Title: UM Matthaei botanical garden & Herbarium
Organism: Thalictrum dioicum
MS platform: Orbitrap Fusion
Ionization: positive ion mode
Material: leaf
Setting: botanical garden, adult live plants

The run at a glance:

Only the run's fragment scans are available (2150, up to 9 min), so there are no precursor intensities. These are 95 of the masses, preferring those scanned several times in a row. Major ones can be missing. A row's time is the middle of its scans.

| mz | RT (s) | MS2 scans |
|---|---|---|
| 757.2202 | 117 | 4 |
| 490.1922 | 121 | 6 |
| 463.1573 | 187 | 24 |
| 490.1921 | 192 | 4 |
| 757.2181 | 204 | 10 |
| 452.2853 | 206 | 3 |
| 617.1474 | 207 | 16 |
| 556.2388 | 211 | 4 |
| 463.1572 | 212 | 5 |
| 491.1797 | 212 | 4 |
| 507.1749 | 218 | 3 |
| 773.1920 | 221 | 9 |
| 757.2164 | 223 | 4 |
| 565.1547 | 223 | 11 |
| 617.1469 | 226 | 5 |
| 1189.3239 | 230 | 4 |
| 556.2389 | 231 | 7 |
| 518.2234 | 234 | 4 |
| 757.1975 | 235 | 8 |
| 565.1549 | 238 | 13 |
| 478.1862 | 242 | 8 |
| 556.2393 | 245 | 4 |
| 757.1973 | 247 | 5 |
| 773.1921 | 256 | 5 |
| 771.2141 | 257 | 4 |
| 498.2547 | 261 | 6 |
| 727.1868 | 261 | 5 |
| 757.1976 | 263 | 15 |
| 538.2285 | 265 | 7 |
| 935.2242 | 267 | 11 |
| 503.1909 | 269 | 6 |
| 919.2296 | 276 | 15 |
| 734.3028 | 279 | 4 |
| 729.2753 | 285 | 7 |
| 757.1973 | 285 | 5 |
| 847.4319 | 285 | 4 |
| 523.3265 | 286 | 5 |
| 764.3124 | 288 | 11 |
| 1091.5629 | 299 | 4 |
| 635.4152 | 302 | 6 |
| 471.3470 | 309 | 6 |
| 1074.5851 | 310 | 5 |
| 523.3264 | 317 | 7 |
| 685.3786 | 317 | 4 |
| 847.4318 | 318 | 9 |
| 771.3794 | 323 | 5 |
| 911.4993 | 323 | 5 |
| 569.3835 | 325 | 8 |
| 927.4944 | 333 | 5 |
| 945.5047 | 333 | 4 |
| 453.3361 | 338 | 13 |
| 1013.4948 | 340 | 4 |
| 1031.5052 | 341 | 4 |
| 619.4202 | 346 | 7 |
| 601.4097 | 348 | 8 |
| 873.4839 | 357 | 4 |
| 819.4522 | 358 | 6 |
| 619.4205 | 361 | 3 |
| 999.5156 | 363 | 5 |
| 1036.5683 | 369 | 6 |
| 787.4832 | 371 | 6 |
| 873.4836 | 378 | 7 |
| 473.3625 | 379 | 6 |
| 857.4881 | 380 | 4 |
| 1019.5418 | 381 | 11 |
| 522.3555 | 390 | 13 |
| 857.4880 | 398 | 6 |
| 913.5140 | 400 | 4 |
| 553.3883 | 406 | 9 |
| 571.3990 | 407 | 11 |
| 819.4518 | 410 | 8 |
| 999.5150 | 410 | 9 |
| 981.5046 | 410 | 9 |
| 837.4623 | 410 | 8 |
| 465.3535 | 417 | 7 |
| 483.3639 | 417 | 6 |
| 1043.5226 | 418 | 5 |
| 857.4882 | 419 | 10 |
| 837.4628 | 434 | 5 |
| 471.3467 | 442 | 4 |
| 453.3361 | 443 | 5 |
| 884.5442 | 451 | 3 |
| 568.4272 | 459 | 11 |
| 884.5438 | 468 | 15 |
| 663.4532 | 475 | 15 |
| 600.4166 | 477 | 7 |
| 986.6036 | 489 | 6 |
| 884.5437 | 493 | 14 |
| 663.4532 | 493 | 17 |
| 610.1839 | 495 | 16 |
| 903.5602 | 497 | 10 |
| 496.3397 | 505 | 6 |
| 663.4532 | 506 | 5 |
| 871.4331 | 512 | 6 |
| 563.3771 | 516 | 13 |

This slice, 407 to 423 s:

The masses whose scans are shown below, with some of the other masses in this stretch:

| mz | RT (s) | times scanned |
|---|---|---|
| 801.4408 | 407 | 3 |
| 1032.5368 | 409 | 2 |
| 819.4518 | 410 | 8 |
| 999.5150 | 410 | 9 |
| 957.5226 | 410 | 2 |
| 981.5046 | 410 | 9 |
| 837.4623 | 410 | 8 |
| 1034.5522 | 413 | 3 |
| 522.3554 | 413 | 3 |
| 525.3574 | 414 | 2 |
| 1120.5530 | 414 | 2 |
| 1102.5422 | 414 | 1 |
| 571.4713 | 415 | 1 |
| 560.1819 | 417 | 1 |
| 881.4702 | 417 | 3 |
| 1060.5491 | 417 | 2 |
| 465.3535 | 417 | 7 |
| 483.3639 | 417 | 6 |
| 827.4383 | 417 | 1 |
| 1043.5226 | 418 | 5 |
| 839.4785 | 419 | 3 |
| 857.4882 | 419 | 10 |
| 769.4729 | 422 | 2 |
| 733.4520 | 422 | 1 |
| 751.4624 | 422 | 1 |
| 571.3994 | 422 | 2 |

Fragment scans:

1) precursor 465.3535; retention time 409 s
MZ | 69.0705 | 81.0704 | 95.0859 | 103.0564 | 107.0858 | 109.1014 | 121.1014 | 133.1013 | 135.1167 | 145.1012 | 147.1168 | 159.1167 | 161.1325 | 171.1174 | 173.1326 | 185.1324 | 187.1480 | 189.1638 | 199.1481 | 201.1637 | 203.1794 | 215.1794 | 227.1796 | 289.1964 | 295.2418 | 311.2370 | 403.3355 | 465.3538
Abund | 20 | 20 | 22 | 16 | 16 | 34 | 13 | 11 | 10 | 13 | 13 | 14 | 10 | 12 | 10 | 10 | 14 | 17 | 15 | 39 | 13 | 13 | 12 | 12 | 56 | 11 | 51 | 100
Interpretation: By mass alone: 171.1174 C13H15+, 109.1014 C8H13+, 107.0858 C8H11+, 95.0859 C7H11+, 81.0704 C6H9+, 69.0705 C5H9+.

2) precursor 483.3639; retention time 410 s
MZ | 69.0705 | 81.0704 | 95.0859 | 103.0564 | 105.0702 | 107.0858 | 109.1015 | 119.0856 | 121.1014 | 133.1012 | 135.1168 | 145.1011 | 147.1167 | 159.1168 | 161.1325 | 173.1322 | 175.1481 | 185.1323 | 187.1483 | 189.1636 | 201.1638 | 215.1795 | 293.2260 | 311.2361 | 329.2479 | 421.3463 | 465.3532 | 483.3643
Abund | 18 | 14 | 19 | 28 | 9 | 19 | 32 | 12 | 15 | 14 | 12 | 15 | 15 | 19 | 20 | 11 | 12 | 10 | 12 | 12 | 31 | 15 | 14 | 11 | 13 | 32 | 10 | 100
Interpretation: Neutral losses: H2O to 465.3532. Candidate ion formulas, none certain: C35H47O+, score 0.67. If C35H47O+: peaks explained: 465.3532 C35H45+, 311.2361 C22H31O+, 293.2260 C22H29+, 215.1795 C16H23+, 189.1636 C14H21+, 185.1323 C14H17+, 119.0856 C9H11+, 109.1015 C8H13+, 107.0858 C8H11+, 105.0702 C8H9+, 95.0859 C7H11+, 81.0704 C6H9+, 69.0705 C5H9+.

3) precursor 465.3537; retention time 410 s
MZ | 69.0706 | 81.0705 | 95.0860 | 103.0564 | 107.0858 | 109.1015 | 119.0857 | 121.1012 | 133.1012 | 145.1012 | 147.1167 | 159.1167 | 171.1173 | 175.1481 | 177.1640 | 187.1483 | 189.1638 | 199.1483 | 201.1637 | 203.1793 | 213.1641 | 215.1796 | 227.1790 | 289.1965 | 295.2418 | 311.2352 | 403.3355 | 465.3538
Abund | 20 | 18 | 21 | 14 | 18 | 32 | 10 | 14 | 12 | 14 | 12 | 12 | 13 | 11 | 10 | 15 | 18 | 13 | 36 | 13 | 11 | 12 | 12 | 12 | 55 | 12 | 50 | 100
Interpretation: By mass alone: 171.1173 C13H15+, 119.0857 C9H11+, 109.1015 C8H13+, 107.0858 C8H11+, 95.0860 C7H11+, 81.0705 C6H9+, 69.0706 C5H9+.

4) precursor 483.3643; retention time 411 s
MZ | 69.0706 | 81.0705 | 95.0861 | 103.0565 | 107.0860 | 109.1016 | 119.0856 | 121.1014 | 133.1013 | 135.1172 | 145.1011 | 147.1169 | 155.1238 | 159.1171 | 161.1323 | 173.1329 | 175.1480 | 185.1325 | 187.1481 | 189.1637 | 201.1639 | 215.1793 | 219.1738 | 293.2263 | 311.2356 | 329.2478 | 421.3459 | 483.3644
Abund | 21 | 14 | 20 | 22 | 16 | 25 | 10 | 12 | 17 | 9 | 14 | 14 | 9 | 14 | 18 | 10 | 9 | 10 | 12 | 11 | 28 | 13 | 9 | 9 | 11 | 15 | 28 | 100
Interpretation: By mass alone: 119.0856 C9H11+, 109.1016 C8H13+, 107.0860 C8H11+, 95.0861 C7H11+, 81.0705 C6H9+, 69.0706 C5H9+.

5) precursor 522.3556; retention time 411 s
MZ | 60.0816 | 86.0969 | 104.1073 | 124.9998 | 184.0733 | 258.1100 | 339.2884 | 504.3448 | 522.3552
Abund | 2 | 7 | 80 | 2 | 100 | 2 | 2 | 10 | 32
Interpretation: [M+H]+ of LPC 18:1, C26H52NO7P (rule-based lipid annotation).
Peaks:
86.0969: C5H12N+
104.1073: C5H14NO+
184.0733: C5H15NO4P+
504.3448: C26H51NO6P+
522.3552: C26H53NO7P+ precursor

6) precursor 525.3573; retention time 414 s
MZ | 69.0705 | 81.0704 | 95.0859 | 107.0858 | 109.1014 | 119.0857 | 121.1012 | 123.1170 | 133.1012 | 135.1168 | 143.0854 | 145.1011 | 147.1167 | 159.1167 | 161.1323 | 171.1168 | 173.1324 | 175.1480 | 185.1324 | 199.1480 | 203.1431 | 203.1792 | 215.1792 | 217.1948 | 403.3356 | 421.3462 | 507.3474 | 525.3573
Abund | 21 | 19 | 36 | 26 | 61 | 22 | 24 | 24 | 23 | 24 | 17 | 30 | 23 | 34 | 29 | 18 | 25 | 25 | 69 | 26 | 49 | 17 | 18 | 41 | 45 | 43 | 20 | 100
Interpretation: The ion is C33H49O5+.
Peaks:
69.0705: C5H9+
81.0704: C6H9+
95.0859: C7H11+
107.0858: C8H11+
109.1014: C8H13+
119.0857: C9H11+
123.1170: C9H15+
143.0854: C11H11+
171.1168: C13H15+
185.1324: C14H17+
199.1480: C15H19+
203.1431: C14H19O+
203.1792: C15H23+
215.1792: C16H23+
217.1948: C16H25+
403.3356: C30H43+
421.3462: C30H45O+
507.3474: C33H47O4+
525.3573: C33H49O5+ precursor

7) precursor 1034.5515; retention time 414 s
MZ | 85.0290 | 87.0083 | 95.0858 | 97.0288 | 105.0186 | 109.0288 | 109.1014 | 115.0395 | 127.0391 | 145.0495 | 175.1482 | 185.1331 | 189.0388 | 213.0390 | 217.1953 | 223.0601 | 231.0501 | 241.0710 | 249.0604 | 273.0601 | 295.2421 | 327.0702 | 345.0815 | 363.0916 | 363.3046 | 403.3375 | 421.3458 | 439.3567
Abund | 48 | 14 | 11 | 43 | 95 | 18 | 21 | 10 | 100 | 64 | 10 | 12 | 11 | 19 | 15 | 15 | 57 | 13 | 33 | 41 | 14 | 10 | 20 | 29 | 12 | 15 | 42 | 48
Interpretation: Ion C50H84NO21+, likely [M+NH4]+ of C50H80O21; structure open.
Peaks:
85.0290: C4H5O2+
87.0083: C3H3O3+
95.0858: C7H11+
97.0288: C5H5O2+
105.0186: C3H5O4+
109.0288: C6H5O2+
109.1014: C8H13+
115.0395: C5H7O3+
185.1331: C14H17+
189.0388: C7H9O6+
213.0390: C9H9O6+
217.1953: C16H25+
223.0601: C11H11O5+
231.0501: C9H11O7+
241.0710: C11H13O6+
249.0604: C9H13O8+
273.0601: C11H13O8+
295.2421: C22H31+
327.0702: C14H15O9+
345.0815: C14H17O10+
363.0916: C14H19O11+
363.3046: C27H39+
403.3375: C30H43+
421.3458: C30H45O+
439.3567: C30H47O2+

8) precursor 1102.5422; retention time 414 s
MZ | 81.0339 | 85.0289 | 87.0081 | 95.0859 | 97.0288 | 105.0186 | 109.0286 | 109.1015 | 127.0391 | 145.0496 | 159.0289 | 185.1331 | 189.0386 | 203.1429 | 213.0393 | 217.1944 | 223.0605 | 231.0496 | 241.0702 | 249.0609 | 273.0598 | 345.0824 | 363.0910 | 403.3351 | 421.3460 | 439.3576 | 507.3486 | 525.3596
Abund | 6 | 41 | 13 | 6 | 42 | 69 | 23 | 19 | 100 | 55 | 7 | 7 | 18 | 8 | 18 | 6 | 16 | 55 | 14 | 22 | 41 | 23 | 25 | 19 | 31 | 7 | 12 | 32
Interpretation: The ion is C51H85NNaO23+. Another ion of the same compound would help confirm this.
Peaks:
81.0339: C5H5O+
85.0289: C4H5O2+
87.0081: C3H3O3+
95.0859: C7H11+
97.0288: C5H5O2+
105.0186: C3H5O4+
109.0286: C6H5O2+
109.1015: C8H13+
159.0289: C6H7O5+
185.1331: C14H17+
189.0386: C7H9O6+
203.1429: C14H19O+
213.0393: C9H9O6+
217.1944: C16H25+
223.0605: C11H11O5+
231.0496: C9H11O7+
241.0702: C11H13O6+
249.0609: C9H13O8+
273.0598: C11H13O8+
345.0824: C14H17O10+
439.3576: C30H47O2+
507.3486: C33H47O4+

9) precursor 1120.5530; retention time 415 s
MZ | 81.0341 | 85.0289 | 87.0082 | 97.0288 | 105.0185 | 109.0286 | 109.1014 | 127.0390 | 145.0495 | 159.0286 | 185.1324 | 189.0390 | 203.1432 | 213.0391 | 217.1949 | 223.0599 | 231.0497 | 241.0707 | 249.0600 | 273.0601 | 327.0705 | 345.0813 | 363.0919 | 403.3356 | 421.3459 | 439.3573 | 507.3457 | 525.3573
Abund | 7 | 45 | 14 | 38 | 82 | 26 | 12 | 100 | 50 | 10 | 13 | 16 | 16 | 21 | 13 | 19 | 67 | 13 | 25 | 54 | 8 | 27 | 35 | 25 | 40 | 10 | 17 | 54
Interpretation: Ion C53H86NO24+, likely [M+NH4]+ of C53H82O24; structure open.
Peaks:
81.0341: C5H5O+
85.0289: C4H5O2+
87.0082: C3H3O3+
97.0288: C5H5O2+
105.0185: C3H5O4+
109.0286: C6H5O2+
109.1014: C8H13+
159.0286: C6H7O5+
185.1324: C14H17+
189.0390: C7H9O6+
203.1432: C14H19O+
213.0391: C9H9O6+
217.1949: C16H25+
223.0599: C11H11O5+
231.0497: C9H11O7+
241.0707: C11H13O6+
249.0600: C9H13O8+
273.0601: C11H13O8+
327.0705: C14H15O9+
345.0813: C14H17O10+
363.0919: C14H19O11+
403.3356: C30H43+
421.3459: C30H45O+
439.3573: C30H47O2+
507.3457: C33H47O4+

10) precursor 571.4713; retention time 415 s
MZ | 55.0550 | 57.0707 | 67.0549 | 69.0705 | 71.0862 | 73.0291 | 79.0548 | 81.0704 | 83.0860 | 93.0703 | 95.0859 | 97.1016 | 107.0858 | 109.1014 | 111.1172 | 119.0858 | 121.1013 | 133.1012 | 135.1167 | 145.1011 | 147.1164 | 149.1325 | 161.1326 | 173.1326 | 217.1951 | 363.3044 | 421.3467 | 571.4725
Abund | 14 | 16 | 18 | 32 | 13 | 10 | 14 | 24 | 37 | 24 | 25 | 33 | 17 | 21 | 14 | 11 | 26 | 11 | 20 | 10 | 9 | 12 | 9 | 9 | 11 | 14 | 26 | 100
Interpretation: Ion formula probably C37H63O4+.
Peaks:
55.0550: C4H7+
57.0707: C4H9+
67.0549: C5H7+
69.0705: C5H9+
71.0862: C5H11+
73.0291: C3H5O2+
79.0548: C6H7+
81.0704: C6H9+
83.0860: C6H11+
93.0703: C7H9+
95.0859: C7H11+
97.1016: C7H13+
107.0858: C8H11+
109.1014: C8H13+
111.1172: C8H15+
119.0858: C9H11+
149.1325: C11H17+
217.1951: C16H25+
571.4725: C37H63O4+ precursor

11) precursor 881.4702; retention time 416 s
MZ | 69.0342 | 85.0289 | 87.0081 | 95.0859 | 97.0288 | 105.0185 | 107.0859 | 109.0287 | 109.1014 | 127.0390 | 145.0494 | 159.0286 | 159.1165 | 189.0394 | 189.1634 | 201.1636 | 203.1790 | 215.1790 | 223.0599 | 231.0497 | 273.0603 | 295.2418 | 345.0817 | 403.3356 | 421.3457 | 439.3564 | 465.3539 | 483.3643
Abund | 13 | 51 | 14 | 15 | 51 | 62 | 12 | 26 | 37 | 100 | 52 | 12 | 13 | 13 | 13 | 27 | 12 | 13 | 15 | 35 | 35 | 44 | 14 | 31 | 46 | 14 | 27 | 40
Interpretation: By mass alone: 109.1014 C8H13+, 109.0287 C6H5O2+, 107.0859 C8H11+, 105.0185 C3H5O4+, 97.0288 C5H5O2+, 95.0859 C7H11+, 87.0081 C3H3O3+, 85.0289 C4H5O2+, 69.0342 C4H5O+.

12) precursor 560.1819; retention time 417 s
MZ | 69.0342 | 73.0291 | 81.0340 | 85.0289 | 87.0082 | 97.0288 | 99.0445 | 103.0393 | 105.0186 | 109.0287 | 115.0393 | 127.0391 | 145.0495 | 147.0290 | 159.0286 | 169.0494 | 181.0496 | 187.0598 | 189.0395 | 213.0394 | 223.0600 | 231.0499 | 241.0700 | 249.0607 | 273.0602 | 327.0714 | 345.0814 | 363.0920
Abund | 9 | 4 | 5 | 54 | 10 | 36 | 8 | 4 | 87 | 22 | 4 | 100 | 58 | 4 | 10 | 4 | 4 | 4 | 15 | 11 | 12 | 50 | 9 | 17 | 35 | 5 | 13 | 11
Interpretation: Ion formula probably C20H34NO17+.
Peaks:
69.0342: C4H5O+
73.0291: C3H5O2+
81.0340: C5H5O+
85.0289: C4H5O2+
87.0082: C3H3O3+
97.0288: C5H5O2+
99.0445: C5H7O2+
105.0186: C3H5O4+
109.0287: C6H5O2+
115.0393: C5H7O3+
147.0290: C5H7O5+
159.0286: C6H7O5+
169.0494: C8H9O4+
189.0395: C7H9O6+
213.0394: C9H9O6+
223.0600: C11H11O5+
231.0499: C9H11O7+
241.0700: C11H13O6+
249.0607: C9H13O8+
273.0602: C11H13O8+
363.0920: C14H19O11+

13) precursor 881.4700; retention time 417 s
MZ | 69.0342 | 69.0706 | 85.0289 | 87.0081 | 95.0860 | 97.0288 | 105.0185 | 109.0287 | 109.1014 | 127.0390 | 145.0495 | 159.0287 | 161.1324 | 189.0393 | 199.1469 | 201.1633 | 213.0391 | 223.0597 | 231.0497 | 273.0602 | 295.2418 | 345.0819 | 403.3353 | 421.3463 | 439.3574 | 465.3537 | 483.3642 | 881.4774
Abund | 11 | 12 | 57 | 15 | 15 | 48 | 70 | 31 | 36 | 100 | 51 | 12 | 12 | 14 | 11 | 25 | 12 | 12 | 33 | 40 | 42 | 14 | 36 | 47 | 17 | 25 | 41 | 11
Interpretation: By mass alone: 109.1014 C8H13+, 109.0287 C6H5O2+, 105.0185 C3H5O4+, 97.0288 C5H5O2+, 95.0860 C7H11+, 87.0081 C3H3O3+, 85.0289 C4H5O2+, 69.0706 C5H9+.

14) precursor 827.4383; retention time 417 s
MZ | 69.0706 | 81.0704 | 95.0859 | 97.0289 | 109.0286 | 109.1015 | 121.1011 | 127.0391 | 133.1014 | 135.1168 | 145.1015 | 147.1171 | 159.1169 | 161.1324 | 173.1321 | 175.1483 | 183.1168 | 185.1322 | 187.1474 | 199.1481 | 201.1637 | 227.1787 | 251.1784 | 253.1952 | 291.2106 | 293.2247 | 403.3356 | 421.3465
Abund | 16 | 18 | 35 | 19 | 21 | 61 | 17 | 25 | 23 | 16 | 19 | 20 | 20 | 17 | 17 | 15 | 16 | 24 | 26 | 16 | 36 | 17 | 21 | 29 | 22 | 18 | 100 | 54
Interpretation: By mass alone: 109.1015 C8H13+, 109.0286 C6H5O2+, 97.0289 C5H5O2+, 95.0859 C7H11+, 81.0704 C6H9+, 69.0706 C5H9+. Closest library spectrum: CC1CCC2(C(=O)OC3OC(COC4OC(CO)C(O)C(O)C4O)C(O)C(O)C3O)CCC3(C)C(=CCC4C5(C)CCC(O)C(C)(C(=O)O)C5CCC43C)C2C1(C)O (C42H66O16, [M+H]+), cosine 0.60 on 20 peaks; too weak to name it.

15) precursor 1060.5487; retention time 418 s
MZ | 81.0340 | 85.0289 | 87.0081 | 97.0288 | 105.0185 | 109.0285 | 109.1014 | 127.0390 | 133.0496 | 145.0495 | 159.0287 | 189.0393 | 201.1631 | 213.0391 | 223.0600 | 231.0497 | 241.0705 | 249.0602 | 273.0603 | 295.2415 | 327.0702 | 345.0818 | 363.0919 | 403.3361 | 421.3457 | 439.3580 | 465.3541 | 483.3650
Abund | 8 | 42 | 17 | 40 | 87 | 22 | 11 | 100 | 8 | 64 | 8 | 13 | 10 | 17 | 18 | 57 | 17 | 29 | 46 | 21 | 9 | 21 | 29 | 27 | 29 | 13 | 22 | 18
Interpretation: By mass alone: 133.0496 C5H9O4+, 109.1014 C8H13+, 109.0285 C6H5O2+, 105.0185 C3H5O4+, 97.0288 C5H5O2+, 87.0081 C3H3O3+, 85.0289 C4H5O2+, 81.0340 C5H5O+.

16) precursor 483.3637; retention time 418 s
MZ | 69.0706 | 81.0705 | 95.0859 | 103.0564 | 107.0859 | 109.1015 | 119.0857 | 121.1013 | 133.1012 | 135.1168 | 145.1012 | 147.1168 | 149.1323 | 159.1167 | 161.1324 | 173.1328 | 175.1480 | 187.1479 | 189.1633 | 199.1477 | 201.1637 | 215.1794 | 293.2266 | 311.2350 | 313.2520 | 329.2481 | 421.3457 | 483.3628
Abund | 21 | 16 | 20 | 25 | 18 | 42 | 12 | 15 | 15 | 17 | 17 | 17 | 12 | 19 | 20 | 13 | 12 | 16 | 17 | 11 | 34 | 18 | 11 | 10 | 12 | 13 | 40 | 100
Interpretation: Candidate ion formulas, none certain: C35H47O+, score 0.68. If C35H47O+: assigned product ions: 313.2520 C22H33O+, 293.2266 C22H29+, 215.1794 C16H23+, 199.1477 C15H19+, 189.1633 C14H21+, 149.1323 C11H17+, 119.0857 C9H11+, 109.1015 C8H13+, 107.0859 C8H11+, 95.0859 C7H11+, 81.0705 C6H9+, 69.0706 C5H9+.

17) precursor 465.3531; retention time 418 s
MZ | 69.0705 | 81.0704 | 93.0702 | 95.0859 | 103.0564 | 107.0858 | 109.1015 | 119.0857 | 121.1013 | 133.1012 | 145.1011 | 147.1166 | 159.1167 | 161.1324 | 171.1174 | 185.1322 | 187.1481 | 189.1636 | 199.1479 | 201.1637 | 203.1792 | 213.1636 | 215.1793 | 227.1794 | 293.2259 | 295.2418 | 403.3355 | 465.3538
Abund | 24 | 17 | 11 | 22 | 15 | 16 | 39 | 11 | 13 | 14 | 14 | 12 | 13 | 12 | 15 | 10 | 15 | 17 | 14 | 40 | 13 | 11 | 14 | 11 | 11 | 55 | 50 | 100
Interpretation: By mass alone: 171.1174 C13H15+, 119.0857 C9H11+, 109.1015 C8H13+, 107.0858 C8H11+, 95.0859 C7H11+, 93.0702 C7H9+, 81.0704 C6H9+, 69.0705 C5H9+. Candidate ion formulas, none certain: C35H45+, score 0.34.

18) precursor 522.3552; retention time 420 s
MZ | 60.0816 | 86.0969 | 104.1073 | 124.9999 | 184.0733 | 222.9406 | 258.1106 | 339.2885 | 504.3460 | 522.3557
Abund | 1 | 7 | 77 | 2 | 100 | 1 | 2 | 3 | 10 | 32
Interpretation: Lipid: LPC 18:1 (C26H52NO7P, [M+H]+).
Peaks:
86.0969: C5H12N+
104.1073: C5H14NO+
184.0733: C5H15NO4P+
504.3460: C26H51NO6P+
522.3557: C26H53NO7P+ precursor

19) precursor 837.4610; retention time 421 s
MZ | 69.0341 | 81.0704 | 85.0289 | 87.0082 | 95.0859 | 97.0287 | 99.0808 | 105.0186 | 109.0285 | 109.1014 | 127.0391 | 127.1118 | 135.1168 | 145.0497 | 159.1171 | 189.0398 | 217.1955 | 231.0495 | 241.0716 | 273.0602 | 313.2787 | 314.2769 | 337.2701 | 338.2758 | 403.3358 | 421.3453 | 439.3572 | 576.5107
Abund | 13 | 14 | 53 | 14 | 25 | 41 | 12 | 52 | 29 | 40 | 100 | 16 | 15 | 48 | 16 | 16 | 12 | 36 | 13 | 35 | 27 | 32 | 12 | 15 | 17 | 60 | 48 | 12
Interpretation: The ion is C44H69O15+.
Peaks:
69.0341: C4H5O+
81.0704: C6H9+
85.0289: C4H5O2+
87.0082: C3H3O3+
95.0859: C7H11+
97.0287: C5H5O2+
99.0808: C6H11O+
105.0186: C3H5O4+
109.0285: C6H5O2+
109.1014: C8H13+
127.1118: C8H15O+
189.0398: C7H9O6+
217.1955: C16H25+
231.0495: C9H11O7+
241.0716: C11H13O6+
273.0602: C11H13O8+
403.3358: C30H43+
421.3453: C30H45O+
439.3572: C30H47O2+

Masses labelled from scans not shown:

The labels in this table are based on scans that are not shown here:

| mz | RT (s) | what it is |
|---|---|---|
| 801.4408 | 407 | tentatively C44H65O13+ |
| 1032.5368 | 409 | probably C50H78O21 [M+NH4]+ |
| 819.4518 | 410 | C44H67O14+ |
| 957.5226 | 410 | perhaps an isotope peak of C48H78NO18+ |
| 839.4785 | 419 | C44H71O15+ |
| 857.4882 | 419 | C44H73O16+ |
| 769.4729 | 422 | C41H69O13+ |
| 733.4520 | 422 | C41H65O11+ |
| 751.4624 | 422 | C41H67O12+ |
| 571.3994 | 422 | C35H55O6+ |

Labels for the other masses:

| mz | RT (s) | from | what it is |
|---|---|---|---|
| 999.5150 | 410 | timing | probably [M+H-H2O]+ of the molecule that gives 1034.5522 (C50H80O21) |
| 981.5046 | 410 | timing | probably [M+H-2H2O]+ of the molecule that gives 1034.5522 (C50H80O21) |
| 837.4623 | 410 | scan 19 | C44H69O15+ |
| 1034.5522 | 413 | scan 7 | probably C50H80O21 [M+NH4]+ |
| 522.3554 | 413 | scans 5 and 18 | LPC 18:1, C26H52NO7P [M+H]+ |
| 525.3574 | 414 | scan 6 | C33H49O5+ |
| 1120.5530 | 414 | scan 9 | probably C53H82O24 [M+NH4]+ |
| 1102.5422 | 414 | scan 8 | probably C51H85NNaO23+ |
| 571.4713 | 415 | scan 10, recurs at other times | tentatively C37H63O4+ (perhaps background, or a peak's tail) |
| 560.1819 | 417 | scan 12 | tentatively C20H34NO17+ |
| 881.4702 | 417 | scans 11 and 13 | unknown |
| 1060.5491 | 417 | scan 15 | unknown |
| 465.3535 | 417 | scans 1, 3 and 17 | unknown |
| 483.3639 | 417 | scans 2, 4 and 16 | unknown |
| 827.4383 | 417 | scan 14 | unknown |
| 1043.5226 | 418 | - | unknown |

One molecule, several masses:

- At 413 s, 3 masses probably come from one molecule, C50H80O21: 1034.5522 [M+NH4]+, 999.5150 [M+H-H2O]+ and 981.5046 [M+H-2H2O]+.